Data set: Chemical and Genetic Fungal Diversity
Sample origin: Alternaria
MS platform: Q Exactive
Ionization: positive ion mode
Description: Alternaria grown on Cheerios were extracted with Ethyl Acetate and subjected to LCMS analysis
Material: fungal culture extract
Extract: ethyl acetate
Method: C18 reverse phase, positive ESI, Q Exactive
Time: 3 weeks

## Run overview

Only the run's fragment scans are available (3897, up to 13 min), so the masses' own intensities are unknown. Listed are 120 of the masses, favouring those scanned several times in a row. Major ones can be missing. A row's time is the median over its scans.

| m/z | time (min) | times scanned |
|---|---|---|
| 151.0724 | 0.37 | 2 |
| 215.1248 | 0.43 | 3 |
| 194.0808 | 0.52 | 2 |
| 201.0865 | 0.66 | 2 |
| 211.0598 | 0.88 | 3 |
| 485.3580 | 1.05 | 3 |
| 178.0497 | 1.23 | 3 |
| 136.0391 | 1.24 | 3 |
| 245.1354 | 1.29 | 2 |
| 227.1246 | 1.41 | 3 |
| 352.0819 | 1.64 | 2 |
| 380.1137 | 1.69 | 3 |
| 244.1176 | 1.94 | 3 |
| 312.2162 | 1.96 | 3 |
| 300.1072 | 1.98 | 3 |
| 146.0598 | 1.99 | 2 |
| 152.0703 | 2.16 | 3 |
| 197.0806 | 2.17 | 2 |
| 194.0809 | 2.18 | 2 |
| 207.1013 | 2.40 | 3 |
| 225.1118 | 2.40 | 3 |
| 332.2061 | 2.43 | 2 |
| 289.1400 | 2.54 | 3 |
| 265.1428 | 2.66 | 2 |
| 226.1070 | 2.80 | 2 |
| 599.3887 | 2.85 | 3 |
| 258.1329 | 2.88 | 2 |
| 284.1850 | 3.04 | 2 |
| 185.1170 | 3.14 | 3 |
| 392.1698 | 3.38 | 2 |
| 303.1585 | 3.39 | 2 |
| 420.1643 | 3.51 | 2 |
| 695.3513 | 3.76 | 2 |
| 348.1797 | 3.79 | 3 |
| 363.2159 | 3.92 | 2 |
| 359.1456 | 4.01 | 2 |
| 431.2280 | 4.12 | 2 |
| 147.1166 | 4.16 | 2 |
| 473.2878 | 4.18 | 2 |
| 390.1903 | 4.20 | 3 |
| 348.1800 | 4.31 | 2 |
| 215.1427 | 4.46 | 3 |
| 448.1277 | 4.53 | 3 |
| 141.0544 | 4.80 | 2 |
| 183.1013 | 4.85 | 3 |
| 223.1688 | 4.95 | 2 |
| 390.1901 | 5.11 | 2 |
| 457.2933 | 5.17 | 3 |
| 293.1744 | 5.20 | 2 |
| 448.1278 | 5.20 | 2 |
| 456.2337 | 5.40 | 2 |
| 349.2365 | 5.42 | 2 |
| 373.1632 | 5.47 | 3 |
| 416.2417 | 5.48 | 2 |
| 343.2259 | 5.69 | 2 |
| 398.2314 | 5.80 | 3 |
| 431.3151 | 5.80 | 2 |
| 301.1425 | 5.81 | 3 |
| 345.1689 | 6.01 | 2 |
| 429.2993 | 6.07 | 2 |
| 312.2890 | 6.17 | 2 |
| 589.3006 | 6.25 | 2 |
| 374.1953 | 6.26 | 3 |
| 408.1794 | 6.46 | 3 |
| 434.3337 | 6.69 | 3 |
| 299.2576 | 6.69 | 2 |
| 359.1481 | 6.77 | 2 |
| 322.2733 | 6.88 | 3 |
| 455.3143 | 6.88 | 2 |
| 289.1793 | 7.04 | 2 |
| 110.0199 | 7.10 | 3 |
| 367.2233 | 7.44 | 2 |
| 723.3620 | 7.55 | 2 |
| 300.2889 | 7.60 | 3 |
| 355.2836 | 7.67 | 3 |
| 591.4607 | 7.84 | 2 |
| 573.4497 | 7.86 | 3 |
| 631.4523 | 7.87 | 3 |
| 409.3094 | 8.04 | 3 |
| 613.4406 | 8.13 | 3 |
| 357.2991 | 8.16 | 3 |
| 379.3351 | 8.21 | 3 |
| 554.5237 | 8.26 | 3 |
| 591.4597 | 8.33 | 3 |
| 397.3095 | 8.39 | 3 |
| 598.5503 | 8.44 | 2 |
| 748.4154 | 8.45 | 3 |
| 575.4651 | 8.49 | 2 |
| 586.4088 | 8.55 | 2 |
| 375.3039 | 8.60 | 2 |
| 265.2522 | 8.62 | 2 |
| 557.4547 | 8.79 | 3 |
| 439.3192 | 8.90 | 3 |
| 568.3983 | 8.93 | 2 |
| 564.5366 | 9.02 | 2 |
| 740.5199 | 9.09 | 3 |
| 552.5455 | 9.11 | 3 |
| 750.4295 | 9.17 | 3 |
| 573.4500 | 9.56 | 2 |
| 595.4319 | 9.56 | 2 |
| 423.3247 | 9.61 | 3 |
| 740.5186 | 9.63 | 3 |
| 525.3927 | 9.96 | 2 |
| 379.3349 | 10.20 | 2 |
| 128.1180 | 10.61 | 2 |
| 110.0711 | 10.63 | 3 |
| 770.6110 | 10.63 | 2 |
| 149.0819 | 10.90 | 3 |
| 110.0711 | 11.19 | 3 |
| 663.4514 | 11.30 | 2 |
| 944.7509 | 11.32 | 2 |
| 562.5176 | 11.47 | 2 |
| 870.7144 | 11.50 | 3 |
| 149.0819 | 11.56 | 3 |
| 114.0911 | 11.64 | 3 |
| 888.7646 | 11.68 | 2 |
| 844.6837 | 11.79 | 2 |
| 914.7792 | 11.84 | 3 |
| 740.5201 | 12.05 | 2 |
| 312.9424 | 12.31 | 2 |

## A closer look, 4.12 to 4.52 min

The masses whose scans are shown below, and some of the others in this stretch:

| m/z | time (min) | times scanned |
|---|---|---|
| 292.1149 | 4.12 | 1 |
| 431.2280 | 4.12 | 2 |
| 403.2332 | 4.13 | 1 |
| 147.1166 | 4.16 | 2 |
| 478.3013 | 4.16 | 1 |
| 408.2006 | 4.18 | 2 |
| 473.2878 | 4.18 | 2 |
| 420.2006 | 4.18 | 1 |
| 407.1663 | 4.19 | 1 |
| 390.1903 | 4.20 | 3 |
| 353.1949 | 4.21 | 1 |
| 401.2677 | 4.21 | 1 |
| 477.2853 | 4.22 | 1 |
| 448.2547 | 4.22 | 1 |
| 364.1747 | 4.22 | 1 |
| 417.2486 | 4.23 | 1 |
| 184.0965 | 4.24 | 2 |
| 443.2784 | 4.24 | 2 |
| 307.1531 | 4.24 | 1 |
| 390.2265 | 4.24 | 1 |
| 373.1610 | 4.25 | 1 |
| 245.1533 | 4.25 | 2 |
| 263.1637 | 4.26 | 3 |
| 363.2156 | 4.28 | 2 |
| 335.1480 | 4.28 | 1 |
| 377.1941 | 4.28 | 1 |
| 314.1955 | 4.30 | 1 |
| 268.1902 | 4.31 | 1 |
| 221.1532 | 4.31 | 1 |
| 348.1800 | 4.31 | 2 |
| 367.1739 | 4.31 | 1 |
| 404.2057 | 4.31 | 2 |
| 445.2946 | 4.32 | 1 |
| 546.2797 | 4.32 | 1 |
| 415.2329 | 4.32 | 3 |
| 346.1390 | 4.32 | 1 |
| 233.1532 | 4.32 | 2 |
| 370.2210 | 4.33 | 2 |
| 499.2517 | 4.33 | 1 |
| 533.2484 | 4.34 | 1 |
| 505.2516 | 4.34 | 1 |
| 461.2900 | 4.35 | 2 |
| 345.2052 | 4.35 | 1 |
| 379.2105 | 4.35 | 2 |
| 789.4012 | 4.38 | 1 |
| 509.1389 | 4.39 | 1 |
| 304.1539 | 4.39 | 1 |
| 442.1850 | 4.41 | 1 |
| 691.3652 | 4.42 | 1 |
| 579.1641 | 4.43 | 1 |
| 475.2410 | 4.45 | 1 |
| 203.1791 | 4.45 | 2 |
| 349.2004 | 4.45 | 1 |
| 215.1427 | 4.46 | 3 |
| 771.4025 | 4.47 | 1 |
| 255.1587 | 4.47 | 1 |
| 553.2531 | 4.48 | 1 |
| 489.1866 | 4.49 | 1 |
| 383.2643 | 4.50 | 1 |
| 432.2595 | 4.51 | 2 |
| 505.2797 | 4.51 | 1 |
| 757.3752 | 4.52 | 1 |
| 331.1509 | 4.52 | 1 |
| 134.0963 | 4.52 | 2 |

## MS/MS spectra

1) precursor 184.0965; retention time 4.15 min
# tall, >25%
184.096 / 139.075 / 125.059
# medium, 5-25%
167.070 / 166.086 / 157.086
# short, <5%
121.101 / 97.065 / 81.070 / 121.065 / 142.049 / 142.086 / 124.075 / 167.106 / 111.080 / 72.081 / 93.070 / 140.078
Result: Ion C9H14NO3+, likely [M+H]+ of C9H13NO3; structure open. Confidence 0.92.
Chance of each structure for C9H13NO3 [M+H]+: 3-Aipta, CC(=O)C1=C(O)C(C(C)C)NC1=O, p=15%; other, p=85%
Fragment ions: m/z 72.081 C4H10N+; m/z 81.070 C6H9+; m/z 93.070 C7H9+ (C2H5NO3 lost); m/z 97.065 C6H9O+ (C3H5NO2 lost); m/z 111.080 C7H11O+ (C2H3NO2 lost); m/z 121.065 C8H9O+ (CH5NO2 lost); m/z 124.075 C7H10NO+ (C2H4O2 lost); m/z 125.059 C7H9O2+ (C2H5NO lost); m/z 139.075 C8H11O2+ (CH3NO lost); m/z 142.049 C6H8NO3+ (C3H6 lost); m/z 142.086 C7H12NO2+ (C2H2O lost); m/z 157.086 C8H13O3+ (HCN lost); m/z 166.086 C9H12NO2+ (H2O lost); m/z 167.070 C9H11O3+ (NH3 lost); m/z 184.096 precursor

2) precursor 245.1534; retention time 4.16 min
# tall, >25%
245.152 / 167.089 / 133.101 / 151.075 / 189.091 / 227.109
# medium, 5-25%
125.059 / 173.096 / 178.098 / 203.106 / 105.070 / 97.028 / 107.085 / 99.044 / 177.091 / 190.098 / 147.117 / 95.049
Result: The ion is C16H21O2+. Confidence 0.99.
Fragment ions: m/z 95.049 C6H7O+; m/z 97.028 C5H5O2+; m/z 99.044 C5H7O2+; m/z 105.070 C8H9+; m/z 107.085 C8H11+; m/z 125.059 C7H9O2+; m/z 151.075 C9H11O2+ (C7H10 lost); m/z 173.096 C12H13O+ (C4H8O lost); m/z 177.091 C11H13O2+ (C5H8 lost); m/z 178.098 C11H14O2+•; m/z 189.091 C12H13O2+ (C4H8 lost); m/z 190.098 C12H14O2+•; m/z 203.106 C13H15O2+ (C3H6 lost); m/z 245.152 precursor

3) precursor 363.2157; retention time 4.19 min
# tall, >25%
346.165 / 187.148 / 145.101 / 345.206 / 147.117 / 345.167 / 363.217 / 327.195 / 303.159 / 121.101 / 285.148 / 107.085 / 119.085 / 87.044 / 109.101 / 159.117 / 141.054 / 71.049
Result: Ion C21H31O5+, likely [M+H]+ of C21H30O5; structure open. Confidence 0.82.
Fragment ions: m/z 71.049 C4H7O+; m/z 87.044 C4H7O2+; m/z 107.085 C8H11+; m/z 109.101 C8H13+; m/z 119.085 C9H11+; m/z 141.054 C7H9O3+; m/z 145.101 C11H13+; m/z 159.117 C12H15+; m/z 187.148 C14H19+; m/z 285.148 C18H21O3+; m/z 303.159 C18H23O4+ (C3H8O lost); m/z 327.195 C21H27O3+ (2 H2O lost); m/z 345.206 C21H29O4+ (H2O lost); m/z 363.217 precursor

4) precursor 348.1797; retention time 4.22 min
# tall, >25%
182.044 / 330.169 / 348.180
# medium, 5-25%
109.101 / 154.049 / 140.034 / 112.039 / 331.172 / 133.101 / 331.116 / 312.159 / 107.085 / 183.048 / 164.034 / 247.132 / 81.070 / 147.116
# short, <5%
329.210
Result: The ion is C19H26NO5+. Confidence 1.00.
Fragment ions: m/z 81.070 C6H9+; m/z 107.085 C8H11+; m/z 109.101 C8H13+; m/z 112.039 C5H6NO2+; m/z 140.034 C6H6NO3+; m/z 154.049 C7H8NO3+; m/z 164.034 C8H6NO3+; m/z 182.044 C8H8NO4+; m/z 247.132 C15H19O3+; m/z 312.159 C19H22NO3+ (2 H2O lost); m/z 330.169 C19H24NO4+ (H2O lost); m/z 348.180 precursor

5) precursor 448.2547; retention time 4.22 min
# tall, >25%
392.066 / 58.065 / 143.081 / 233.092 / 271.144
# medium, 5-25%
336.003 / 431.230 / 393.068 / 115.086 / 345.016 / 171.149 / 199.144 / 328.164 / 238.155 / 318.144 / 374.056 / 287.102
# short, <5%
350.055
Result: Best ion formula, uncertain: C22H34N5O5+. Confidence 0.65.
Fragment ions: m/z 58.065 C3H8N+; m/z 115.086 C5H11N2O+; m/z 143.081 C6H11N2O2+; m/z 171.149 C9H19N2O+; m/z 199.144 C10H19N2O2+; m/z 233.092 C12H13N2O3+; m/z 238.155 C12H20N3O2+; m/z 271.144 C16H19N2O2+; m/z 287.102 C15H15N2O4+; m/z 318.144 C16H20N3O4+; m/z 328.164 C18H22N3O3+

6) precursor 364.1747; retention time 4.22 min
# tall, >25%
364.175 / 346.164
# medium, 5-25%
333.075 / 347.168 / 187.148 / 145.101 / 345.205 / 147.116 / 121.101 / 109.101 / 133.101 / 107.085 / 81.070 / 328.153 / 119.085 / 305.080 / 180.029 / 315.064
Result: Ion C19H26NO6+; neutral C19H25NO6, RDBE 8; structure open.
Fragment ions: m/z 81.070 C6H9+; m/z 107.085 C8H11+; m/z 109.101 C8H13+; m/z 119.085 C9H11+; m/z 145.101 C11H13+; m/z 180.029 C8H6NO4+; m/z 187.148 C14H19+; m/z 328.153 C19H22NO4+ (2 H2O lost); m/z 346.164 C19H24NO5+ (H2O lost); m/z 364.175 precursor

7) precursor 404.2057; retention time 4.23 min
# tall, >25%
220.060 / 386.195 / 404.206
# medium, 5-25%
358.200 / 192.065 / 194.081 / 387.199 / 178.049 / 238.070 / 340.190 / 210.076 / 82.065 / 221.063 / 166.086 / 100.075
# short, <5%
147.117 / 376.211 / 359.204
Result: Ion C22H30NO6+, likely [M+H]+ of C22H29NO6; structure open. Confidence 0.97.
Fragment ions: m/z 82.065 C5H8N+; m/z 100.075 C5H10NO+; m/z 166.086 C9H12NO2+; m/z 178.049 C9H8NO3+; m/z 192.065 C10H10NO3+; m/z 194.081 C10H12NO3+; m/z 210.076 C10H12NO4+; m/z 220.060 C11H10NO4+; m/z 238.070 C11H12NO5+; m/z 340.190 C21H26NO3+ (CH2O2 + H2O lost); m/z 358.200 C21H28NO4+ (CH2O2 lost); m/z 376.211 C21H30NO5+ (CO lost); m/z 386.195 C22H28NO5+ (H2O lost); m/z 404.206 precursor

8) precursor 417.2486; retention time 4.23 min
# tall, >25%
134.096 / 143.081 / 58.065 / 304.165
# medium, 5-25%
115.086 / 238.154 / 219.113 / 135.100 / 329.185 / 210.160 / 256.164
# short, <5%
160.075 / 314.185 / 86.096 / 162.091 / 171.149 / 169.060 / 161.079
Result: Ion C22H33N4O4+, likely [M+H]+ of C22H32N4O4; structure open. Confidence 1.00. Likely class: Carboxylic acids and derivatives.
Chance of each structure for C22H32N4O4 [M+H]+: CC(C)CC1N=C(O)C(C)N(C)C(=O)CN=C(O)C(Cc2ccccc2)N(C)C1=O, p=14%; CC(C)CC1NC(=O)C(Cc2ccccc2)N(C)C(=O)CNC(=O)C(C)N(C)C1=O (in silico), p=3%; other, p=83%
Fragment ions: m/z 58.065 C3H8N+; m/z 86.096 C5H12N+; m/z 115.086 C5H11N2O+; m/z 134.096 C9H12N+; m/z 143.081 C6H11N2O2+; m/z 160.075 C10H10NO+; m/z 162.091 C10H12NO+; m/z 171.149 C9H19N2O+; m/z 210.160 C11H20N3O+; m/z 219.113 C12H15N2O2+; m/z 238.154 C12H20N3O2+; m/z 256.164 C12H22N3O3+; m/z 304.165 C16H22N3O3+; m/z 314.185 C18H24N3O2+; m/z 329.185 C19H25N2O3+ (C3H8N2O lost)

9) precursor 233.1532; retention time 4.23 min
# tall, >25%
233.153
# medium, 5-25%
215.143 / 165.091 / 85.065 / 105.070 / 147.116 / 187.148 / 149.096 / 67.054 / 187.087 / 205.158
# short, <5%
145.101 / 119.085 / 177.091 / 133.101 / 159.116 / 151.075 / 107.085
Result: The ion is C15H21O2+. Confidence 1.00.
Fragment ions: m/z 67.054 C5H7+; m/z 85.065 C5H9O+; m/z 105.070 C8H9+; m/z 107.085 C8H11+; m/z 119.085 C9H11+; m/z 145.101 C11H13+ (C4H8O2 lost); m/z 149.096 C10H13O+ (C5H8O lost); m/z 151.075 C9H11O2+ (C6H10 lost); m/z 159.116 C12H15+ (C3H6O2 lost); m/z 165.091 C10H13O2+ (C5H8 lost); m/z 177.091 C11H13O2+ (C4H8 lost); m/z 187.148 C14H19+ (CH2O2 lost); m/z 205.158 C14H21O+ (CO lost); m/z 215.143 C15H19O+ (H2O lost); m/z 233.153 precursor

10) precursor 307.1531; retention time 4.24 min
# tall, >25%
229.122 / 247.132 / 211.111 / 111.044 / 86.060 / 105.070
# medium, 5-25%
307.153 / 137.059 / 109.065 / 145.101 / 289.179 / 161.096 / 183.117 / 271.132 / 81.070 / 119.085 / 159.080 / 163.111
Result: The ion is C17H23O5+. Confidence 1.00.
Fragment ions: m/z 81.070 C6H9+; m/z 105.070 C8H9+; m/z 109.065 C7H9O+; m/z 111.044 C6H7O2+; m/z 119.085 C9H11+; m/z 137.059 C8H9O2+; m/z 145.101 C11H13+; m/z 159.080 C11H11O+; m/z 161.096 C11H13O+; m/z 163.111 C11H15O+; m/z 183.117 C14H15+; m/z 211.111 C15H15O+; m/z 229.122 C15H17O2+ (C2H6O3 lost); m/z 247.132 C15H19O3+ (C2H4O2 lost); m/z 271.132 C17H19O3+ (2 H2O lost); m/z 307.153 precursor

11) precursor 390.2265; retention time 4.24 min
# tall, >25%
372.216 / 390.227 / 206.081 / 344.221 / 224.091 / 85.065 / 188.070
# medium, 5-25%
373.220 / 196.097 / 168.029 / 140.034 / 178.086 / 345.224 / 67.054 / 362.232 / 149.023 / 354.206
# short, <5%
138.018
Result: The ion is C22H32NO5+. Confidence 0.99.
Fragment ions: m/z 67.054 C5H7+; m/z 85.065 C5H9O+; m/z 138.018 C6H4NO3+; m/z 140.034 C6H6NO3+; m/z 149.023 C8H5O3+; m/z 168.029 C7H6NO4+; m/z 178.086 C10H12NO2+; m/z 188.070 C11H10NO2+; m/z 196.097 C10H14NO3+; m/z 206.081 C11H12NO3+; m/z 224.091 C11H14NO4+; m/z 344.221 C21H30NO3+ (CH2O2 lost); m/z 354.206 C22H28NO3+ (2 H2O lost); m/z 362.232 C21H32NO4+ (CO lost); m/z 372.216 C22H30NO4+ (H2O lost); m/z 390.227 precursor

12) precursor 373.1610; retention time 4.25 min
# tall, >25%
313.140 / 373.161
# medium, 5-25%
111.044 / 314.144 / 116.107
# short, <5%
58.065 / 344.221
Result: Ion C19H26NaO6+, likely [M+Na]+ of C19H26O6; structure open. Confidence 0.98.
Fragment ions: m/z 111.044 C6H7O2+; m/z 313.140 C17H22NaO4+ (C2H4O2 lost); m/z 373.161 precursor

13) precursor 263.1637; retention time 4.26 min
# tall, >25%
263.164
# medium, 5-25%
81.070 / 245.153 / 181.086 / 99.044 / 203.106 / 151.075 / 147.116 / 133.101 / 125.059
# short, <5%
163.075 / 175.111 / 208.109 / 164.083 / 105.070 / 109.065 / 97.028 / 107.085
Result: Ion C16H23O3+, likely [M+H]+ of C16H22O3; structure open. Confidence 0.87.
Fragment ions: m/z 81.070 C6H9+; m/z 97.028 C5H5O2+; m/z 99.044 C5H7O2+; m/z 105.070 C8H9+; m/z 107.085 C8H11+; m/z 109.065 C7H9O+; m/z 125.059 C7H9O2+; m/z 151.075 C9H11O2+; m/z 163.075 C10H11O2+; m/z 164.083 C10H12O2+•; m/z 175.111 C12H15O+ (C4H8O2 lost); m/z 181.086 C10H13O3+ (C6H10 lost); m/z 203.106 C13H15O2+ (C3H8O lost); m/z 208.109 C12H16O3+•; m/z 245.153 C16H21O2+ (H2O lost); m/z 263.164 precursor

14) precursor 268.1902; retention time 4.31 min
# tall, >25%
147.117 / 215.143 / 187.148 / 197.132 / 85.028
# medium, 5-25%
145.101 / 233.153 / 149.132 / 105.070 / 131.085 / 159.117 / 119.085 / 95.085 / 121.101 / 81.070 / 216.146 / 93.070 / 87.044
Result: Ion C15H26NO3+, likely [M+NH4]+ of C15H22O3; structure open. Confidence 0.94. Likely class: Prenol lipids.
Fragment ions: m/z 81.070 C6H9+; m/z 85.028 C4H5O2+; m/z 87.044 C4H7O2+; m/z 93.070 C7H9+; m/z 95.085 C7H11+; m/z 105.070 C8H9+; m/z 119.085 C9H11+; m/z 131.085 C10H11+; m/z 145.101 C11H13+; m/z 149.132 C11H17+; m/z 159.117 C12H15+; m/z 187.148 C14H19+; m/z 197.132 C15H17+; m/z 215.143 C15H19O+ (2 H2O + NH3 lost); m/z 233.153 C15H21O2+ (H2O + NH3 lost)

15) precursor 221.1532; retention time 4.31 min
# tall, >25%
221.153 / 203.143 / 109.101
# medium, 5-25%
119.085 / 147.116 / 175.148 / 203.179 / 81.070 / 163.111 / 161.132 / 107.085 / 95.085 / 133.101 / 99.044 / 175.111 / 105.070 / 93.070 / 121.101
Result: The ion is C14H21O2+. Confidence 1.00.
Fragment ions: m/z 81.070 C6H9+; m/z 93.070 C7H9+; m/z 95.085 C7H11+; m/z 99.044 C5H7O2+; m/z 105.070 C8H9+; m/z 107.085 C8H11+; m/z 109.101 C8H13+; m/z 119.085 C9H11+; m/z 161.132 C12H17+ (C2H4O2 lost); m/z 163.111 C11H15O+ (C3H6O lost); m/z 175.111 C12H15O+ (C2H6O lost); m/z 175.148 C13H19+ (CH2O2 lost); m/z 203.143 C14H19O+ (H2O lost); m/z 221.153 precursor

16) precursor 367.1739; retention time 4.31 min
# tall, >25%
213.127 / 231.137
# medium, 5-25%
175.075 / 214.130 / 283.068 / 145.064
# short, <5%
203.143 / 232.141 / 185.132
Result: Ion C19H27O7+, likely [M+H]+ of C19H26O7; structure open. Confidence 0.98. Likely class: Prenol lipids.
Fragment ions: m/z 145.064 C10H9O+; m/z 175.075 C11H11O2+; m/z 213.127 C15H17O+; m/z 231.137 C15H19O2+

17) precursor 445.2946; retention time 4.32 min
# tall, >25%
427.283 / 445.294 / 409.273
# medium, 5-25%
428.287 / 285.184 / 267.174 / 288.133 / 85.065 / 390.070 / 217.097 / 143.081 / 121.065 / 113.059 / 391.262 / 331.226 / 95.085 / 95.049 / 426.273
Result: The ion is C27H41O5+. Confidence 1.00. Likely class: Steroids and steroid derivatives.
Fragment ions: m/z 85.065 C5H9O+; m/z 95.049 C6H7O+; m/z 95.085 C7H11+; m/z 113.059 C6H9O2+; m/z 121.065 C8H9O+; m/z 267.174 C19H23O+; m/z 285.184 C19H25O2+; m/z 331.226 C21H31O3+; m/z 391.262 C27H35O2+ (3 H2O lost); m/z 409.273 C27H37O3+ (2 H2O lost); m/z 427.283 C27H39O4+ (H2O lost); m/z 445.294 precursor

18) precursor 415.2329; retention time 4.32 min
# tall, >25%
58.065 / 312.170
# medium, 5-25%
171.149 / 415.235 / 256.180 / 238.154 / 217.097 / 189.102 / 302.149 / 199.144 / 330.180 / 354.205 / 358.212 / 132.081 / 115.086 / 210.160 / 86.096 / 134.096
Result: [M+H]+, C22H30N4O4, CC(C)CC1NC(=O)C(C)N(C)C(=O)CNC(=O)C(=Cc2ccccc2)N(C)C1=O, Tentoxin [level 2] No standard was run, so an isomer is possible. (Carboxylic acids and derivatives).
Fragment ions: m/z 58.065 C3H8N+; m/z 86.096 C5H12N+; m/z 115.086 C5H11N2O+; m/z 132.081 C9H10N+; m/z 171.149 C9H19N2O+; m/z 189.102 C11H13N2O+; m/z 199.144 C10H19N2O2+; m/z 210.160 C11H20N3O+; m/z 217.097 C12H13N2O2+; m/z 238.154 C12H20N3O2+; m/z 256.180 C16H22N3+; m/z 302.149 C16H20N3O3+; m/z 312.170 C18H22N3O2+; m/z 330.180 C18H24N3O3+ (C4H7NO lost); m/z 358.212 C20H28N3O3+ (C2H3NO lost); m/z 415.235 precursor

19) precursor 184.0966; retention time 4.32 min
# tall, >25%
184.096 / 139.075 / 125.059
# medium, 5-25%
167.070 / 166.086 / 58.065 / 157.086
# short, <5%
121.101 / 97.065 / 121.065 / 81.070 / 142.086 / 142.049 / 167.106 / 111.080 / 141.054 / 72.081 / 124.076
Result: Ion C9H14NO3+, likely [M+H]+ of C9H13NO3; structure open. Confidence 0.92.
Chance of each structure for C9H13NO3 [M+H]+: 3-Aipta, CC(=O)C1=C(O)C(C(C)C)NC1=O, p=15%; other, p=85%
Fragment ions: m/z 58.065 C3H8N+; m/z 72.081 C4H10N+; m/z 81.070 C6H9+; m/z 97.065 C6H9O+ (C3H5NO2 lost); m/z 111.080 C7H11O+ (C2H3NO2 lost); m/z 121.065 C8H9O+ (CH5NO2 lost); m/z 124.076 C7H10NO+ (C2H4O2 lost); m/z 125.059 C7H9O2+ (C2H5NO lost); m/z 139.075 C8H11O2+ (CH3NO lost); m/z 141.054 C7H9O3+ (C2H5N lost); m/z 142.049 C6H8NO3+ (C3H6 lost); m/z 142.086 C7H12NO2+ (C2H2O lost); m/z 157.086 C8H13O3+ (HCN lost); m/z 166.086 C9H12NO2+ (H2O lost); m/z 167.070 C9H11O3+ (NH3 lost); m/z 184.096 precursor

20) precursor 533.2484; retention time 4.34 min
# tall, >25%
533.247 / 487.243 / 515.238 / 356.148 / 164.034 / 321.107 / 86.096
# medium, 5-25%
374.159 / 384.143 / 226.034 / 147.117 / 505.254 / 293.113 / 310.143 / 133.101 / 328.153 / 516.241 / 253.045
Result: Ion C27H37N2O9+, likely [M+H]+ of C27H36N2O9; structure open. Confidence 0.76.
Fragment ions: m/z 86.096 C5H12N+; m/z 164.034 C8H6NO3+; m/z 226.034 C9H8NO6+; m/z 253.045 C10H9N2O6+; m/z 293.113 C14H17N2O5+; m/z 310.143 C19H20NO3+; m/z 321.107 C15H17N2O6+; m/z 328.153 C19H22NO4+; m/z 356.148 C20H22NO5+; m/z 374.159 C20H24NO6+; m/z 384.143 C21H22NO6+; m/z 487.243 C26H35N2O7+ (CH2O2 lost); m/z 505.254 C26H37N2O8+ (CO lost); m/z 515.238 C27H35N2O8+ (H2O lost); m/z 533.247 precursor

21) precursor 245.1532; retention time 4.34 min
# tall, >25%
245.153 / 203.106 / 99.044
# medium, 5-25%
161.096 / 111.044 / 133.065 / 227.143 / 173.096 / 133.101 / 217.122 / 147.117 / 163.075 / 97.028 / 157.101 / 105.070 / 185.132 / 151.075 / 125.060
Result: The ion is C16H21O2+. Confidence 0.98.
Fragment ions: m/z 97.028 C5H5O2+; m/z 99.044 C5H7O2+; m/z 105.070 C8H9+; m/z 111.044 C6H7O2+; m/z 125.060 C7H9O2+; m/z 133.065 C9H9O+; m/z 151.075 C9H11O2+ (C7H10 lost); m/z 157.101 C12H13+ (C4H8O2 lost); m/z 161.096 C11H13O+ (C5H8O lost); m/z 163.075 C10H11O2+ (C6H10 lost); m/z 173.096 C12H13O+ (C4H8O lost); m/z 185.132 C14H17+ (C2H4O2 lost); m/z 203.106 C13H15O2+ (C3H6 lost); m/z 217.122 C14H17O2+ (C2H4 lost); m/z 227.143 C16H19O+ (H2O lost); m/z 245.153 precursor

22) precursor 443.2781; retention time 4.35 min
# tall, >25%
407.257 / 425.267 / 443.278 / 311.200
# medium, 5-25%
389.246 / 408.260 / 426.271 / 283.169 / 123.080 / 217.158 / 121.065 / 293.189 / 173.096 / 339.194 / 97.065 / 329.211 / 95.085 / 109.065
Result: The ion is C27H39O5+. Confidence 1.00.
Fragment ions: m/z 95.085 C7H11+; m/z 97.065 C6H9O+; m/z 109.065 C7H9O+; m/z 121.065 C8H9O+; m/z 123.080 C8H11O+; m/z 173.096 C12H13O+; m/z 217.158 C15H21O+; m/z 283.169 C19H23O2+; m/z 293.189 C21H25O+; m/z 311.200 C21H27O2+; m/z 329.211 C21H29O3+; m/z 339.194 C22H27O3+; m/z 389.246 C27H33O2+ (3 H2O lost); m/z 407.257 C27H35O3+ (2 H2O lost); m/z 425.267 C27H37O4+ (H2O lost); m/z 443.278 precursor

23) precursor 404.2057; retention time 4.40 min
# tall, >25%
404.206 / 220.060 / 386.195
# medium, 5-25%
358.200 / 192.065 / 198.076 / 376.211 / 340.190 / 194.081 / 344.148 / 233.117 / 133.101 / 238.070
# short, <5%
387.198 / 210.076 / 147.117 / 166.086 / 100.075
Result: The ion is C22H30NO6+. Confidence 1.00.
Fragment ions: m/z 100.075 C5H10NO+; m/z 166.086 C9H12NO2+; m/z 192.065 C10H10NO3+; m/z 194.081 C10H12NO3+; m/z 198.076 C9H12NO4+; m/z 210.076 C10H12NO4+; m/z 220.060 C11H10NO4+; m/z 233.117 C14H17O3+; m/z 238.070 C11H12NO5+; m/z 340.190 C21H26NO3+ (CH2O2 + H2O lost); m/z 344.148 C19H22NO5+ (C3H8O lost); m/z 358.200 C21H28NO4+ (CH2O2 lost); m/z 376.211 C21H30NO5+ (CO lost); m/z 386.195 C22H28NO5+ (H2O lost); m/z 404.206 precursor

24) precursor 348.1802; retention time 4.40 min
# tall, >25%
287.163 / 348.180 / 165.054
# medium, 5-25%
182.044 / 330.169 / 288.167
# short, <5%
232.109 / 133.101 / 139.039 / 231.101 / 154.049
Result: Ion C19H26NO5+, likely [M+H]+ of C19H25NO5; structure open. Confidence 0.95.
Fragment ions: m/z 165.054 C9H9O3+; m/z 182.044 C8H8NO4+; m/z 287.163 C18H23O3+ (CH3NO2 lost); m/z 330.169 C19H24NO4+ (H2O lost); m/z 348.180 precursor

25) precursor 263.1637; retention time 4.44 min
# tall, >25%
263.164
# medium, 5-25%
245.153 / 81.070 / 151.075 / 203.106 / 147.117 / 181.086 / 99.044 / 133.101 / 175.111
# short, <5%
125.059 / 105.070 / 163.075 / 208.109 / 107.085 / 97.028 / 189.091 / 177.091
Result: The ion is C16H23O3+. Confidence 0.99.
Fragment ions: m/z 81.070 C6H9+; m/z 97.028 C5H5O2+; m/z 99.044 C5H7O2+; m/z 105.070 C8H9+; m/z 107.085 C8H11+; m/z 125.059 C7H9O2+; m/z 151.075 C9H11O2+; m/z 163.075 C10H11O2+; m/z 175.111 C12H15O+ (C4H8O2 lost); m/z 177.091 C11H13O2+ (C5H10O lost); m/z 181.086 C10H13O3+ (C6H10 lost); m/z 189.091 C12H13O2+ (C4H10O lost); m/z 203.106 C13H15O2+ (C3H8O lost); m/z 208.109 C12H16O3+•; m/z 245.153 C16H21O2+ (H2O lost); m/z 263.164 precursor

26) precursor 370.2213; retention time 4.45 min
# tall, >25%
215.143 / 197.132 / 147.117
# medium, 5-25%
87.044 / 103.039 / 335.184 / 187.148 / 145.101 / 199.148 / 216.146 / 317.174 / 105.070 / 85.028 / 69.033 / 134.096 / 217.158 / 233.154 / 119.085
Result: Best ion formula, uncertain: C19H32NO6+. Confidence 0.56.
Fragment ions: m/z 69.033 C4H5O+; m/z 85.028 C4H5O2+; m/z 87.044 C4H7O2+; m/z 103.039 C4H7O3+; m/z 105.070 C8H9+; m/z 119.085 C9H11+; m/z 145.101 C11H13+; m/z 187.148 C14H19+; m/z 197.132 C15H17+; m/z 199.148 C15H19+; m/z 217.158 C15H21O+; m/z 233.154 C15H21O2+; m/z 317.174 C19H25O4+ (2 H2O + NH3 lost); m/z 335.184 C19H27O5+ (H2O + NH3 lost)

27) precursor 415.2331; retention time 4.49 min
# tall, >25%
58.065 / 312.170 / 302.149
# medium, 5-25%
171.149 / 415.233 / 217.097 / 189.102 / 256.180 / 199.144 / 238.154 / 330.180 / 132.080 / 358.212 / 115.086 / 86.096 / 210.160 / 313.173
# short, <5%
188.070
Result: Tentoxin, C22H30N4O4, [M+H]+, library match (level 2). SMILES CC(C)CC1NC(=O)C(C)N(C)C(=O)CNC(=O)C(=Cc2ccccc2)N(C)C1=O Regioisomers cannot be ruled out by MS2. Class: Carboxylic acids and derivatives.
Fragment ions: m/z 58.065 C3H8N+; m/z 86.096 C5H12N+; m/z 115.086 C5H11N2O+; m/z 132.080 C9H10N+; m/z 171.149 C9H19N2O+; m/z 188.070 C11H10NO2+; m/z 189.102 C11H13N2O+; m/z 199.144 C10H19N2O2+; m/z 210.160 C11H20N3O+; m/z 217.097 C12H13N2O2+; m/z 238.154 C12H20N3O2+; m/z 256.180 C16H22N3+; m/z 302.149 C16H20N3O3+; m/z 312.170 C18H22N3O2+; m/z 330.180 C18H24N3O3+ (C4H7NO lost); m/z 358.212 C20H28N3O3+ (C2H3NO lost); m/z 415.233 precursor

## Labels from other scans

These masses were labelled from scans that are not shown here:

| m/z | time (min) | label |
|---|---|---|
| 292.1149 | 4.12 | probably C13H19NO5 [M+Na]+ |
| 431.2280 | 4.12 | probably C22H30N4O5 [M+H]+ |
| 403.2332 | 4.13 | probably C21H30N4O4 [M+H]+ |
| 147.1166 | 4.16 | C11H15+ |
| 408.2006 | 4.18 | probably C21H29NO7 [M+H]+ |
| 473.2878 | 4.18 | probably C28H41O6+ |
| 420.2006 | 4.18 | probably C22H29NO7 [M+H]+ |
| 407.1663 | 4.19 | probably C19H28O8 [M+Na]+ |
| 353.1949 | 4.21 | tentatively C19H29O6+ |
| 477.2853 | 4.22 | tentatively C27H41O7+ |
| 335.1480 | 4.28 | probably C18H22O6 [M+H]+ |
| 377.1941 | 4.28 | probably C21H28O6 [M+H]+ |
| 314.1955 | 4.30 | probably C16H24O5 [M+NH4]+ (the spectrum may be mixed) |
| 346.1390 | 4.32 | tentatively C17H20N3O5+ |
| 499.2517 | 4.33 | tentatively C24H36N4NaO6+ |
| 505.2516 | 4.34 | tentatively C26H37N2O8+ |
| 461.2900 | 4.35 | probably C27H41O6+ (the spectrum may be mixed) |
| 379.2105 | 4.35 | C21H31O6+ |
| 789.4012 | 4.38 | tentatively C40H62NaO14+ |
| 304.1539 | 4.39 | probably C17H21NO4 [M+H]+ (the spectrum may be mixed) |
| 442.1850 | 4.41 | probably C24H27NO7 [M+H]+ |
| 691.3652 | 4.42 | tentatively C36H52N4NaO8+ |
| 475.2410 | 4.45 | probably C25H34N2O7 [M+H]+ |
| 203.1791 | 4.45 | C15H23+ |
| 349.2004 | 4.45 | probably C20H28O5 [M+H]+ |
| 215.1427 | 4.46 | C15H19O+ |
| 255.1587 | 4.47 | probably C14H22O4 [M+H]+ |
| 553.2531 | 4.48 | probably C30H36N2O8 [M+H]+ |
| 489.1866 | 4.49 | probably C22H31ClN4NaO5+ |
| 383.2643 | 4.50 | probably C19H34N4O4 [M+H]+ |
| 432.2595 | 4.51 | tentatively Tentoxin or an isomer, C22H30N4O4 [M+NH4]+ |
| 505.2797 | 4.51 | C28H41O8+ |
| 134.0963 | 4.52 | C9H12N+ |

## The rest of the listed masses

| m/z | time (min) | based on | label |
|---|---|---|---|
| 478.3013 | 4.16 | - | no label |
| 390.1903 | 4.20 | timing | probably [M+H-H2O]+ of the molecule that gives 408.2006 (C21H29NO7) |
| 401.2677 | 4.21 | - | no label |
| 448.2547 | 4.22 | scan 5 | tentatively C22H34N5O5+ |
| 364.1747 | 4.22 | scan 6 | C19H26NO6+ |
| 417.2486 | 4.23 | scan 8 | probably C22H32N4O4 [M+H]+ |
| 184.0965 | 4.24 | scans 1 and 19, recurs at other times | probably C9H13NO3 [M+H]+ (perhaps background, or a peak's tail) |
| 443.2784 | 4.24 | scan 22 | C27H39O5+ |
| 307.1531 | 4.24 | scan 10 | C17H23O5+ |
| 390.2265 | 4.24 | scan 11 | C22H32NO5+ |
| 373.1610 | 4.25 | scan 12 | probably C19H26O6 [M+Na]+ |
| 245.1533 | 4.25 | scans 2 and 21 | C16H21O2+ |
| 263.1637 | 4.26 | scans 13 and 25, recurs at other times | probably C16H22O3 [M+H]+ (perhaps background, or a peak's tail) |
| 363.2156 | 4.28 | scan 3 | probably C21H30O5 [M+H]+ |
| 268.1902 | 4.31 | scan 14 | probably C15H22O3 [M+NH4]+ |
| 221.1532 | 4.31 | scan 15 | C14H21O2+ |
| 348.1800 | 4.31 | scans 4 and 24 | probably C19H25NO5 [M+H]+ |
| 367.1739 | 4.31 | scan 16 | probably C19H26O7 [M+H]+ |
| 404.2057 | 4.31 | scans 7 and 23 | probably C22H29NO6 [M+H]+ |
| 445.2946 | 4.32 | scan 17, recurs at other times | C27H41O5+ (perhaps background, or a peak's tail) |
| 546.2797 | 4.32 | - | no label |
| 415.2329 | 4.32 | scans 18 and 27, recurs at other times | putatively Tentoxin or an isomer, C22H30N4O4 [M+H]+ (perhaps background, or a peak's tail) |
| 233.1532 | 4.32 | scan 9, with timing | probably [M+H-H2O]+ of the molecule that gives 268.1902 (C15H22O3) |
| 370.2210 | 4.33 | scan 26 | tentatively C19H32NO6+ |
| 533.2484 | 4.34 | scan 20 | probably C27H36N2O9 [M+H]+ |
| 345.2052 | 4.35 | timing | probably [M+H-H2O]+ of the molecule that gives 363.2156 (C21H30O5) |
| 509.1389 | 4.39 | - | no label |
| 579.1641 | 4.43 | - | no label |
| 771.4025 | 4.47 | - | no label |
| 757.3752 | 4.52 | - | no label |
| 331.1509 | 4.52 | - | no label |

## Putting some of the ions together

- At 4.18 min, 2 masses probably come from one molecule, C21H29NO7: 408.2006 [M+H]+ and 390.1903 [M+H-H2O]+.
- At 4.28 min, 2 masses probably come from one molecule, C21H30O5: 363.2156 [M+H]+ and 345.2052 [M+H-H2O]+.
- At 4.31 min, 2 masses probably come from one molecule, C15H22O3: 268.1902 [M+NH4]+ and 233.1532 [M+H-H2O]+.